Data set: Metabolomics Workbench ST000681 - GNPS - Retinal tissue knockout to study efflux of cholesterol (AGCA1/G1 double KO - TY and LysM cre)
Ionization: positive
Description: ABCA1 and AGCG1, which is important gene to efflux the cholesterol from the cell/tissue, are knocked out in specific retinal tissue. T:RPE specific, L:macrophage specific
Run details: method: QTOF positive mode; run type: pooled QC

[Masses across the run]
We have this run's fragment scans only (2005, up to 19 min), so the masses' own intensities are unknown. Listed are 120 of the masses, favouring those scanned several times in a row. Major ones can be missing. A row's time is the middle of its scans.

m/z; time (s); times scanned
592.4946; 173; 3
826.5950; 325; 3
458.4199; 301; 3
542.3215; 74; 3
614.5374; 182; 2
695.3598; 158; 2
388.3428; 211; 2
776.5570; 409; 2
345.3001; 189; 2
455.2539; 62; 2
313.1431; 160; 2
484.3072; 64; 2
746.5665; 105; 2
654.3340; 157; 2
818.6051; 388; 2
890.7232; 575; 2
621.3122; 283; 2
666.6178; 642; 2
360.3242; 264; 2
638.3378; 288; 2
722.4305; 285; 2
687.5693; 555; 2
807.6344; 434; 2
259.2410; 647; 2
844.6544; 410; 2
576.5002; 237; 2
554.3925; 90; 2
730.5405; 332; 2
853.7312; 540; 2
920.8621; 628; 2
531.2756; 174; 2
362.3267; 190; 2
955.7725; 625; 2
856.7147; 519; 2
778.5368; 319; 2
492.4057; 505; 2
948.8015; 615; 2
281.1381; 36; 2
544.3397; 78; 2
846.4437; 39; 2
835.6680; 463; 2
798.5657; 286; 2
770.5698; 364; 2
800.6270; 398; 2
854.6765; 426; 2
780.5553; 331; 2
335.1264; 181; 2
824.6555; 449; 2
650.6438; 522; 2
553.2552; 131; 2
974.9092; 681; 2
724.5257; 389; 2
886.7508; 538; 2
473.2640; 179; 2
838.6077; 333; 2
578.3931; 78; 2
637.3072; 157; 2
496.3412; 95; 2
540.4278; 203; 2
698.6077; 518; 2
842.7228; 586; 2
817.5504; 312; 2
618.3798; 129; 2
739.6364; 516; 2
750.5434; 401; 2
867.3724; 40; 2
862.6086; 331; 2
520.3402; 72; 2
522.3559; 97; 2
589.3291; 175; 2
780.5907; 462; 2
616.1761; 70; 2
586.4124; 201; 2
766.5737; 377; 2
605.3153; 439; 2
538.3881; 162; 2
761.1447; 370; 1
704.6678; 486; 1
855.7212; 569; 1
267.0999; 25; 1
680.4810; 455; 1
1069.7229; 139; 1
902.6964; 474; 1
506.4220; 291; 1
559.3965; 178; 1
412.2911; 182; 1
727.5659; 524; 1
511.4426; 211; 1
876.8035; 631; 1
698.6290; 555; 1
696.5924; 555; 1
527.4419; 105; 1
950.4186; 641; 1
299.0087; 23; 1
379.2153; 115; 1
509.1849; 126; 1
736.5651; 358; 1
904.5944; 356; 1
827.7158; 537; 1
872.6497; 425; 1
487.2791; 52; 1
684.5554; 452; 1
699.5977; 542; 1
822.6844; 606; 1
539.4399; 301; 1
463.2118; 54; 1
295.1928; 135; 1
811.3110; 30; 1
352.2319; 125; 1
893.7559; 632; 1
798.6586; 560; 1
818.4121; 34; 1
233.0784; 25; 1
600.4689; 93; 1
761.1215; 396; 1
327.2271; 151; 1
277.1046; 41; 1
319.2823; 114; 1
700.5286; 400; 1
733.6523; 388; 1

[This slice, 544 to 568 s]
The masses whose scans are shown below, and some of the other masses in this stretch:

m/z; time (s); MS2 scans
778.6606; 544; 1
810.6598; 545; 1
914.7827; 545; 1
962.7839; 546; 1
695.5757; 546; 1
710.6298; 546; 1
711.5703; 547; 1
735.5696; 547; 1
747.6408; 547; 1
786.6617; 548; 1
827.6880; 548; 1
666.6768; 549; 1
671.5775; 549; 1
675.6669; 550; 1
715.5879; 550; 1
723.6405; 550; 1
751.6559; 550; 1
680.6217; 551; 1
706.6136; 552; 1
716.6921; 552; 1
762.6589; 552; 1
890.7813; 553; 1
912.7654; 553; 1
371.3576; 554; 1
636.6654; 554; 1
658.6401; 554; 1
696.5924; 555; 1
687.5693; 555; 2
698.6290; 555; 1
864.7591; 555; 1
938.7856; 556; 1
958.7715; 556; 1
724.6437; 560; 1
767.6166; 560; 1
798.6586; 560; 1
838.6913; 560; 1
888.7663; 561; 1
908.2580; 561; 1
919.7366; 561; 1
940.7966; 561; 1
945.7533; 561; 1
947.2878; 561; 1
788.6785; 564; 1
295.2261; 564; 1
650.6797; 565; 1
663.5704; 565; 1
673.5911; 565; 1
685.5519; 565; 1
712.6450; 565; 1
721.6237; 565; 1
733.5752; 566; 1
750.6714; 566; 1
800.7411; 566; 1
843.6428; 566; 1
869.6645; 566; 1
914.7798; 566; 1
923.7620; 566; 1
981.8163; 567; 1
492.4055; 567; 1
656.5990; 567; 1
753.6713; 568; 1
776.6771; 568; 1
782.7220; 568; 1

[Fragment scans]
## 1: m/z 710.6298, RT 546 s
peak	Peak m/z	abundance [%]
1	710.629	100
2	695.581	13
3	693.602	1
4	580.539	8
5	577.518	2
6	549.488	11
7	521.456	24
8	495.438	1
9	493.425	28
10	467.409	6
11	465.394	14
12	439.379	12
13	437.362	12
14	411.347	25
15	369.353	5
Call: Level 3: TG 40:1 | C43H80O6 | [M+NH4]+. Sum composition; the individual chains are not resolved.
Peaks:
  m/z 369.353 C27H45+
  m/z 411.347 C25H47O4+
  m/z 437.362 C27H49O4+
  m/z 439.379 C27H51O4+
  m/z 465.394 C29H53O4+
  m/z 467.409 C29H55O4+
  m/z 493.425 C31H57O4+
  m/z 495.438 C31H59O4+
  m/z 521.456 C33H61O4+ (loss of C10H23NO2)
  m/z 549.488 C35H65O4+ (loss of C8H19NO2)
  m/z 577.518 C37H69O4+ (loss of C6H15NO2)
  m/z 693.602 C43H81O6+ (loss of NH3)
  m/z 710.629 C43H84NO6+ precursor

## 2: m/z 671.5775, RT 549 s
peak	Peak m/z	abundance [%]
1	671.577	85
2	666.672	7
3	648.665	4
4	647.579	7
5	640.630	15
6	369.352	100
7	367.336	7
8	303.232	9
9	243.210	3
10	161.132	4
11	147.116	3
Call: Probably CE 20:5, C47H74O2, as [M+H]+.
Peaks:
  m/z 161.132 C12H17+
  m/z 303.232 C20H31O2+
  m/z 367.336 C27H43+
  m/z 369.352 C27H45+
  m/z 671.577 C47H75O2+ precursor

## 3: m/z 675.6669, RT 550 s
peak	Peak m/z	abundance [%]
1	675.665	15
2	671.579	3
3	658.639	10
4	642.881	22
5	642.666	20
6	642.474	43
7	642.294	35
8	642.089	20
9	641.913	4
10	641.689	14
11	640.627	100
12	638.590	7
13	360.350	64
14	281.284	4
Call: Losses from the precursor: NH3 to 658.639, H2O + NH3 to 640.627. No formula scored well. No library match.

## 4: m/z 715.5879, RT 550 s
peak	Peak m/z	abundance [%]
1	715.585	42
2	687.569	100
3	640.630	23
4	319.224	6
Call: Comes out with scan 1, and together they fit one molecule, C43H80O6, as [M+NH4]+ there and [M+Na]+ here. So this ion is probably C43H80NaO6+.

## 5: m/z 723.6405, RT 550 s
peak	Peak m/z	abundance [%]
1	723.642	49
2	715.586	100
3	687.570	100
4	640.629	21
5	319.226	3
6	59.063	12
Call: Ion formula probably C47H83N2O3+. Another ion of the same compound would help confirm this. Much of the strong signal is not assigned to this ion.

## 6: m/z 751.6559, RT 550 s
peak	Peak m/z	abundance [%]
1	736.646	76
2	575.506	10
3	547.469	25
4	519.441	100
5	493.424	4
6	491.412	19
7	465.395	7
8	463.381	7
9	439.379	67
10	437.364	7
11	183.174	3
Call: Ion formula probably C45H87N2O6+. Another ion of the same compound would help confirm this.
Peaks:
  m/z 437.364 C27H49O4+
  m/z 439.379 C27H51O4+
  m/z 463.381 C29H51O4+
  m/z 465.395 C29H53O4+
  m/z 491.412 C31H55O4+
  m/z 519.441 C33H59O4+
  m/z 575.506 C37H67O4+ (loss of C8H20N2O2)

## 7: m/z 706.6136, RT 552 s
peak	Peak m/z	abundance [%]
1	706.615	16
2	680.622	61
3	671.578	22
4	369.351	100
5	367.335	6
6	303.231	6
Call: [M+NH4]+ of CE 20:4;O, C47H76O3.
Peaks:
  m/z 303.231 C20H31O2+
  m/z 367.335 C27H43+
  m/z 369.351 C27H45+
  m/z 671.578 C47H75O2+ (loss of H2O + NH3)
  m/z 706.615 C47H80NO3+ precursor

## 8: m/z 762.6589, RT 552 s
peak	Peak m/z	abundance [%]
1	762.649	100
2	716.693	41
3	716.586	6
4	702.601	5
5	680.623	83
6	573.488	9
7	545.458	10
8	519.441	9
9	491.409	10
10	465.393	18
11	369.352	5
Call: Formula only (level 4): ion C47H88NO6+; adduct uncertain.
Peaks:
  m/z 369.352 C27H45+
  m/z 465.393 C29H53O4+
  m/z 491.409 C31H55O4+
  m/z 519.441 C33H59O4+
  m/z 545.458 C35H61O4+
  m/z 573.488 C37H65O4+ (loss of C10H23NO2)
  m/z 680.623 C42H82NO5+ (loss of C5H6O)
  m/z 702.601 C44H80NO5+ (loss of C3H8O)

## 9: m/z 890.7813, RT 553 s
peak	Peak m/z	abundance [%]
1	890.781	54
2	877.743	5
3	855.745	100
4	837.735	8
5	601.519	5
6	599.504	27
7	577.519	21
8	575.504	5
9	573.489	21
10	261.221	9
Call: C55H104NO7+; most likely C55H100O7 as [M+NH4]+. No structure assigned. Class: Glycerolipids.
Peaks:
  m/z 261.221 C18H29O+
  m/z 573.489 C37H65O4+
  m/z 575.504 C37H67O4+
  m/z 577.519 C37H69O4+
  m/z 601.519 C39H69O4+
  m/z 837.735 C55H97O5+ (loss of 2 H2O + NH3)
  m/z 855.745 C55H99O6+ (loss of H2O + NH3)
  m/z 890.781 C55H104NO7+ precursor

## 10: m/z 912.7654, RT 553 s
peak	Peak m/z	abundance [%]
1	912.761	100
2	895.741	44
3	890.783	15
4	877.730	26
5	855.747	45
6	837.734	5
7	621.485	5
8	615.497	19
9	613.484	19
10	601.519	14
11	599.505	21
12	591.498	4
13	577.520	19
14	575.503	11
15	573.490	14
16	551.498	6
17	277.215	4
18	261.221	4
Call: Ion formula probably C57H102NO7+.
Peaks:
  m/z 261.221 C18H29O+
  m/z 277.215 C18H29O2+
  m/z 573.490 C37H65O4+
  m/z 575.503 C37H67O4+
  m/z 577.520 C37H69O4+
  m/z 591.498 C37H67O5+
  m/z 599.505 C39H67O4+
  m/z 601.519 C39H69O4+
  m/z 613.484 C39H65O5+
  m/z 615.497 C39H67O5+
  m/z 837.734 C55H97O5+ (loss of C2H5NO2)
  m/z 855.747 C55H99O6+ (loss of C2H3NO)
  m/z 877.730 C57H97O6+ (loss of H2O + NH3)
  m/z 895.741 C57H99O7+ (loss of NH3)
  m/z 912.761 C57H102NO7+ precursor

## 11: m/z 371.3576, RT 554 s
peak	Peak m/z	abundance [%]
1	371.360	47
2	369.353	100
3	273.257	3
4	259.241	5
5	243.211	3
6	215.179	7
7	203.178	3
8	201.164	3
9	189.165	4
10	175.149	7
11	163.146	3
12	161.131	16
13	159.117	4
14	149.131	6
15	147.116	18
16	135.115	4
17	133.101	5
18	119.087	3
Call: Fragments with one fitting formula: 147.116 C11H15+, 133.101 C10H13+. No formula scored well. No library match.

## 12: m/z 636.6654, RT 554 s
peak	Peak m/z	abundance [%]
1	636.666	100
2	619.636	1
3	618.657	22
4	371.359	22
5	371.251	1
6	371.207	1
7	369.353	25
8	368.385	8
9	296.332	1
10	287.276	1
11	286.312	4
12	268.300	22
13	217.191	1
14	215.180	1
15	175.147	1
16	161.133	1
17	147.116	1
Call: The ion is C42H86NO2+.

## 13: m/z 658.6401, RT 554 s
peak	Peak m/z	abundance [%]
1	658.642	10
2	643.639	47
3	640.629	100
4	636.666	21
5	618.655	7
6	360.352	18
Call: Likely inorganic or metal-containing ion.

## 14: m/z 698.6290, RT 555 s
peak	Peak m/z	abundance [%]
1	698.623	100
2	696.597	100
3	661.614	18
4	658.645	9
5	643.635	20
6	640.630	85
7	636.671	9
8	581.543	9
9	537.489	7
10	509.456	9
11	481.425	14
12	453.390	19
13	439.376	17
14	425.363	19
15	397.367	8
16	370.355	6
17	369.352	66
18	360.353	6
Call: Ion formula probably C42H84NO6+.

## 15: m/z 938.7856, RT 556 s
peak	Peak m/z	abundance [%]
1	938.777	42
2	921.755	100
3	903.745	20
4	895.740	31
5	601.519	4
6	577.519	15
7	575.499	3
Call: Losses from the precursor: NH3 to 921.755, H2O + NH3 to 903.745. No formula scored well. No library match.

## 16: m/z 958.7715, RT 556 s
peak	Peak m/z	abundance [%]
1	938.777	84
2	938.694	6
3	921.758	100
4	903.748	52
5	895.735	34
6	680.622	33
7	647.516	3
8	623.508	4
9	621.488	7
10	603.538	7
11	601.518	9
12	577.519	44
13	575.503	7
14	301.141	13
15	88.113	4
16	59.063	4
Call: Ion formula probably C56H105NNaO9+. Another ion of the same compound would help confirm this.

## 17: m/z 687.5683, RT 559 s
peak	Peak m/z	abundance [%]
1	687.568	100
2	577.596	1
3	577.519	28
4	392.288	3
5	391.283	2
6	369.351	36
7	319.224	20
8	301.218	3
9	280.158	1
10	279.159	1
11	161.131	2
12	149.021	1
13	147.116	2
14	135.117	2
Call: Ion formula probably C45H76NaO3+. The call may need more than this one scan.
Peaks:
  m/z 135.117 C10H15+
  m/z 147.116 C11H15+
  m/z 149.021 C6H6NaO3+
  m/z 687.568 C45H76NaO3+ precursor

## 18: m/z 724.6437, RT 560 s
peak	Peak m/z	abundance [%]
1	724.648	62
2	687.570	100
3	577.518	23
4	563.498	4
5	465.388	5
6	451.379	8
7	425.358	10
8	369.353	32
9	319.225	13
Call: [M+NH4]+ of TG 41:1, C44H82O6 (rule-based lipid annotation).
Peaks:
  m/z 319.225 C20H31O3+
  m/z 369.353 C27H45+
  m/z 451.379 C28H51O4+
  m/z 577.518 C37H69O4+ (loss of C7H17NO2)
  m/z 724.648 C44H86NO6+ precursor

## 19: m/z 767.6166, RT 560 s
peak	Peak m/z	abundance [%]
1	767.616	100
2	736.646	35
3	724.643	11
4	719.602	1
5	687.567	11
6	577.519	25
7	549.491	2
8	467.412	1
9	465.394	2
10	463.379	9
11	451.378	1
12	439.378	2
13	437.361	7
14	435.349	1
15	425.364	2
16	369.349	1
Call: Ion formula probably C47H84NaO6+.
Peaks:
  m/z 425.364 C26H49O4+
  m/z 463.379 C29H51O4+
  m/z 549.491 C35H65O4+
  m/z 767.616 C47H84NaO6+ precursor

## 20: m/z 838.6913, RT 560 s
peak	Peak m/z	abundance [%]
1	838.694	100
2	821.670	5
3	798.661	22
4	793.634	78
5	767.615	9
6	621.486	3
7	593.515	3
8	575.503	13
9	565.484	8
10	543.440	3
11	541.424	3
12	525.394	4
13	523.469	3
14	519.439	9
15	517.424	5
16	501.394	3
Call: Ion formula probably C53H92NO6+. Class: Glycerolipids.
Peaks:
  m/z 517.424 C33H57O4+
  m/z 519.439 C33H59O4+
  m/z 525.394 C34H53O4+
  m/z 541.424 C35H57O4+
  m/z 565.484 C35H65O5+
  m/z 575.503 C37H67O4+
  m/z 621.486 C41H65O4+
  m/z 767.615 C49H83O6+ (loss of C4H9N)
  m/z 793.634 C51H85O6+ (loss of C2H7N)
  m/z 798.661 C50H88NO6+ (loss of C3H4)
  m/z 821.670 C53H89O6+ (loss of NH3)
  m/z 838.694 C53H92NO6+ precursor

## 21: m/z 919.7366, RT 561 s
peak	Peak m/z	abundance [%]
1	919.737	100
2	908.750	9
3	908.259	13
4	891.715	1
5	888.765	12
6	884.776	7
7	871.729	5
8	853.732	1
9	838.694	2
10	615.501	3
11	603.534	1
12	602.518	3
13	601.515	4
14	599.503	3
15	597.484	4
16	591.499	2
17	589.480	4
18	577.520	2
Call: The ion is C57H100NaO7+. Another ion of the same compound would help confirm this.

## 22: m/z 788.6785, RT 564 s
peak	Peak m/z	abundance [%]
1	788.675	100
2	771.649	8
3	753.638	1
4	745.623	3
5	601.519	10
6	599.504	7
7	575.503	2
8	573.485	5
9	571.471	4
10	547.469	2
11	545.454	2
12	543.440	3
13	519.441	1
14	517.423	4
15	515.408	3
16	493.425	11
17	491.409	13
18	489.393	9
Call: The ion is C49H90NO6+. Class: Glycerolipids.
Peaks:
  m/z 489.393 C31H53O4+
  m/z 491.409 C31H55O4+
  m/z 493.425 C31H57O4+
  m/z 515.408 C33H55O4+
  m/z 517.423 C33H57O4+
  m/z 519.441 C33H59O4+
  m/z 543.440 C35H59O4+
  m/z 545.454 C35H61O4+
  m/z 547.469 C35H63O4+
  m/z 571.471 C37H63O4+
  m/z 573.485 C37H65O4+
  m/z 575.503 C37H67O4+
  m/z 599.504 C39H67O4+ (loss of C10H23NO2)
  m/z 601.519 C39H69O4+ (loss of C10H21NO2)
  m/z 745.623 C46H83NO6+•
  m/z 753.638 C49H85O5+ (loss of H2O + NH3)
  m/z 771.649 C49H87O6+ (loss of NH3)
  m/z 788.675 C49H90NO6+ precursor

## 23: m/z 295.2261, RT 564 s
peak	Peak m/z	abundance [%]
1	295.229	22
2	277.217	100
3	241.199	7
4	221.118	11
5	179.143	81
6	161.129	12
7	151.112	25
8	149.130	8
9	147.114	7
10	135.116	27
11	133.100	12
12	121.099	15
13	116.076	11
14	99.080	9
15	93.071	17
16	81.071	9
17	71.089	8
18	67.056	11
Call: Ranked ion formulas (unconfirmed): C18H31O3+, score 0.91. The first would be C18H30O3 as [M+H]+. Assuming C18H31O3+: assigned product ions: 277.217 C18H29O2+, 179.143 C12H19O+, 151.112 C10H15O+, 135.116 C10H15+, 133.100 C10H13+, 99.080 C6H11O+. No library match.

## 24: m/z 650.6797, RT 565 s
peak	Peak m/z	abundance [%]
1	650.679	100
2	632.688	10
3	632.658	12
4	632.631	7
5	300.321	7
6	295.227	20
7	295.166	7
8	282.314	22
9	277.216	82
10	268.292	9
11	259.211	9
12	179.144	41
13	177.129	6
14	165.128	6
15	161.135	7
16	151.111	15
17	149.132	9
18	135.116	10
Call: Ranked ion formulas (unconfirmed): C43H88NO2+, score 0.56. Assuming C43H88NO2+: fragments: 282.314 C19H40N+, 179.144 C12H19O+, 165.128 C11H17O+, 151.111 C10H15O+, 149.132 C11H17+. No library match.

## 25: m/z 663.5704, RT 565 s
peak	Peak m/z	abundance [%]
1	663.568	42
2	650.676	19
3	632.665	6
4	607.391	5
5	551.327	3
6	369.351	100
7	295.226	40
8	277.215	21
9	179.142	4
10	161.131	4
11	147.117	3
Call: C45H75O3+; most likely C45H74O3 as [M+H]+. No structure assigned. Class: Steroids and steroid derivatives.
Peaks:
  m/z 277.215 C18H29O2+
  m/z 295.226 C18H31O3+
  m/z 369.351 C27H45+
  m/z 663.568 C45H75O3+ precursor
Chance of each structure for C45H74O3 [M+H]+:
  CCCCCc1oc(CCCCCCC(=O)OC2CCC3(C)C(=CCC4C3CCC3(C)C(C(C)CCCC(C)C)CCC43)C2)c(C)c1C: 0.14
  none of these: 0.86

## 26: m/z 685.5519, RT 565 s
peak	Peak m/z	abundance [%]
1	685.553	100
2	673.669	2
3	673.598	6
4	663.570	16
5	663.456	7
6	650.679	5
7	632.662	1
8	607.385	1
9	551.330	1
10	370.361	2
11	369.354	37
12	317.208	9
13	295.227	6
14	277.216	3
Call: Appears at about the same time as scan 25, and together they fit one molecule, C45H74O3, as [M+H]+ there and [M+Na]+ here. That would make the ion C45H74NaO3+.

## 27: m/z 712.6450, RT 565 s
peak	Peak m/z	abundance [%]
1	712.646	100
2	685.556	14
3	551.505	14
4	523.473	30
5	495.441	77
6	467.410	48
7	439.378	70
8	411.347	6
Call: [M+NH4]+ of TG 40:0, C43H82O6 (rule-based lipid annotation).
Peaks:
  m/z 411.347 C25H47O4+
  m/z 439.378 C27H51O4+
  m/z 467.410 C29H55O4+
  m/z 495.441 C31H59O4+
  m/z 523.473 C33H63O4+ (loss of C10H23NO2)
  m/z 551.505 C35H67O4+ (loss of C8H19NO2)
  m/z 712.646 C43H86NO6+ precursor

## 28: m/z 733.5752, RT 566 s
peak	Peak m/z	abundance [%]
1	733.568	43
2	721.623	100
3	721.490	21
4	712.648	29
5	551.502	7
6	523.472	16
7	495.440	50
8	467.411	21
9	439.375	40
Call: Appears at about the same time as scan 27, and together they fit one molecule, C43H82O6, as [M+NH4]+ there and [M+K]+ here. That would make the ion C43H82KO6+.

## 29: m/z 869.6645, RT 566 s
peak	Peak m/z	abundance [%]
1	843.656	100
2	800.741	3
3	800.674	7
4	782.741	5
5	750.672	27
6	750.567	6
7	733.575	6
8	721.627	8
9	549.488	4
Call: The ion is C55H90NaO6+. Another ion of the same compound would help confirm this.

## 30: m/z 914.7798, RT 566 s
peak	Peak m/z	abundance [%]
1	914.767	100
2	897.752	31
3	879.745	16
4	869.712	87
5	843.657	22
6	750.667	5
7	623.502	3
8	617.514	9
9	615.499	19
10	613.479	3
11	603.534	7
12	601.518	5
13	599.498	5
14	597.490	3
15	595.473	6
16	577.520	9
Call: The ion is C55H105NNaO7+. Another ion of the same compound would help confirm this.

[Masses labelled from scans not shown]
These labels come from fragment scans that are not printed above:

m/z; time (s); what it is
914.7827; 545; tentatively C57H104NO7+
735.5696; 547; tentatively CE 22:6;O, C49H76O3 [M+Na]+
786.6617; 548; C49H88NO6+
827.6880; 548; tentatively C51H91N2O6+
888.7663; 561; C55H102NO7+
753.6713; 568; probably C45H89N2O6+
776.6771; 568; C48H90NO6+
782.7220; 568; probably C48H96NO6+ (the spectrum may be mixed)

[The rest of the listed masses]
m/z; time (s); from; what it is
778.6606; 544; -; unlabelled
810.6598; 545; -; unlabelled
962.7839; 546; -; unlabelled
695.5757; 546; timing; probably [M+H-H2O]+ of the molecule that gives 735.5696 (tentatively CE 22:6;O)
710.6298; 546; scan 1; TG 40:1, C43H80O6 [M+NH4]+
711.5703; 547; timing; probably [M+Na]+ of the molecule that gives 706.6136 (CE 20:4;O)
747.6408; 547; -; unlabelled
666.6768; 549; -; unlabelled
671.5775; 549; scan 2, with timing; likely CE 20:5, C47H74O2 [M+H]+, though it may just be [M+H-H2O]+ of the molecule that gives 706.6136 (CE 20:4;O)
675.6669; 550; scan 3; unlabelled
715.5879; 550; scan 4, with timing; probably [M+Na]+ of the molecule that gives 710.6298 (TG 40:1)
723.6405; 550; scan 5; tentatively C47H83N2O3+ (the spectrum may be mixed)
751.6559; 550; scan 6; tentatively C45H87N2O6+
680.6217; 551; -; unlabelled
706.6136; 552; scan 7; CE 20:4;O, C47H76O3 [M+NH4]+
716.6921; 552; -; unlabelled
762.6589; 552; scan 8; C47H88NO6+
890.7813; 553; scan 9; probably C55H100O7 [M+NH4]+
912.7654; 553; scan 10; tentatively C57H102NO7+
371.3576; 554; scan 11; unlabelled
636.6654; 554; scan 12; probably C42H86NO2+
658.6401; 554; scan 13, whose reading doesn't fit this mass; unlabelled
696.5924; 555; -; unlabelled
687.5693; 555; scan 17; tentatively C45H76NaO3+
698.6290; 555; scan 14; tentatively C42H84NO6+
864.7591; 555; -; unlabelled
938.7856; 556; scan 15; unlabelled
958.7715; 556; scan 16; tentatively C56H105NNaO9+
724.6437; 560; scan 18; TG 41:1, C44H82O6 [M+NH4]+
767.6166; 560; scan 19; tentatively C47H84NaO6+
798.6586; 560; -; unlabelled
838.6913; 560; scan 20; tentatively C53H92NO6+
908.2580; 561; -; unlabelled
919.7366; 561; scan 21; probably C57H100NaO7+
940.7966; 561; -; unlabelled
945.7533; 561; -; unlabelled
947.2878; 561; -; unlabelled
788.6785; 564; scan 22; C49H90NO6+
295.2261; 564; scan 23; unlabelled
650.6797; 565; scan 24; unlabelled
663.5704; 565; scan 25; probably C45H74O3 [M+H]+
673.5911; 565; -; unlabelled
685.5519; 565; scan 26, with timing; probably [M+Na]+ of the molecule that gives 663.5704 (C45H74O3)
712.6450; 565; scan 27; TG 40:0, C43H82O6 [M+NH4]+
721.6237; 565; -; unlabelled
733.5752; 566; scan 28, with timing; probably [M+K]+ of the molecule that gives 712.6450 (TG 40:0)
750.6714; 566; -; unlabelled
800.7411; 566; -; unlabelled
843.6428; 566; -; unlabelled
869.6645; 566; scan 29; probably C55H90NaO6+
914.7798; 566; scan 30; probably C55H105NNaO7+
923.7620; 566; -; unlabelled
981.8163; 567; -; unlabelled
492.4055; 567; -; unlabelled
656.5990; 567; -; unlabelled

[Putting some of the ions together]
- At 546 s, 2 masses probably come from one molecule, TG 40:1 (C43H80O6): 710.6298 [M+NH4]+ and 715.5879 [M+Na]+.
- At 547 s, 2 masses probably come from one molecule, tentatively CE 22:6;O (C49H76O3): 735.5696 [M+Na]+ and 695.5757 [M+H-H2O]+.
- At 552 s, 2 masses probably come from one molecule, CE 20:4;O (C47H76O3): 706.6136 [M+NH4]+ and 711.5703 [M+Na]+.
- At 565 s, 2 masses probably come from one molecule, C45H74O3: 663.5704 [M+H]+ and 685.5519 [M+Na]+.
- At 565 s, 2 masses probably come from one molecule, TG 40:0 (C43H82O6): 712.6450 [M+NH4]+ and 733.5752 [M+K]+.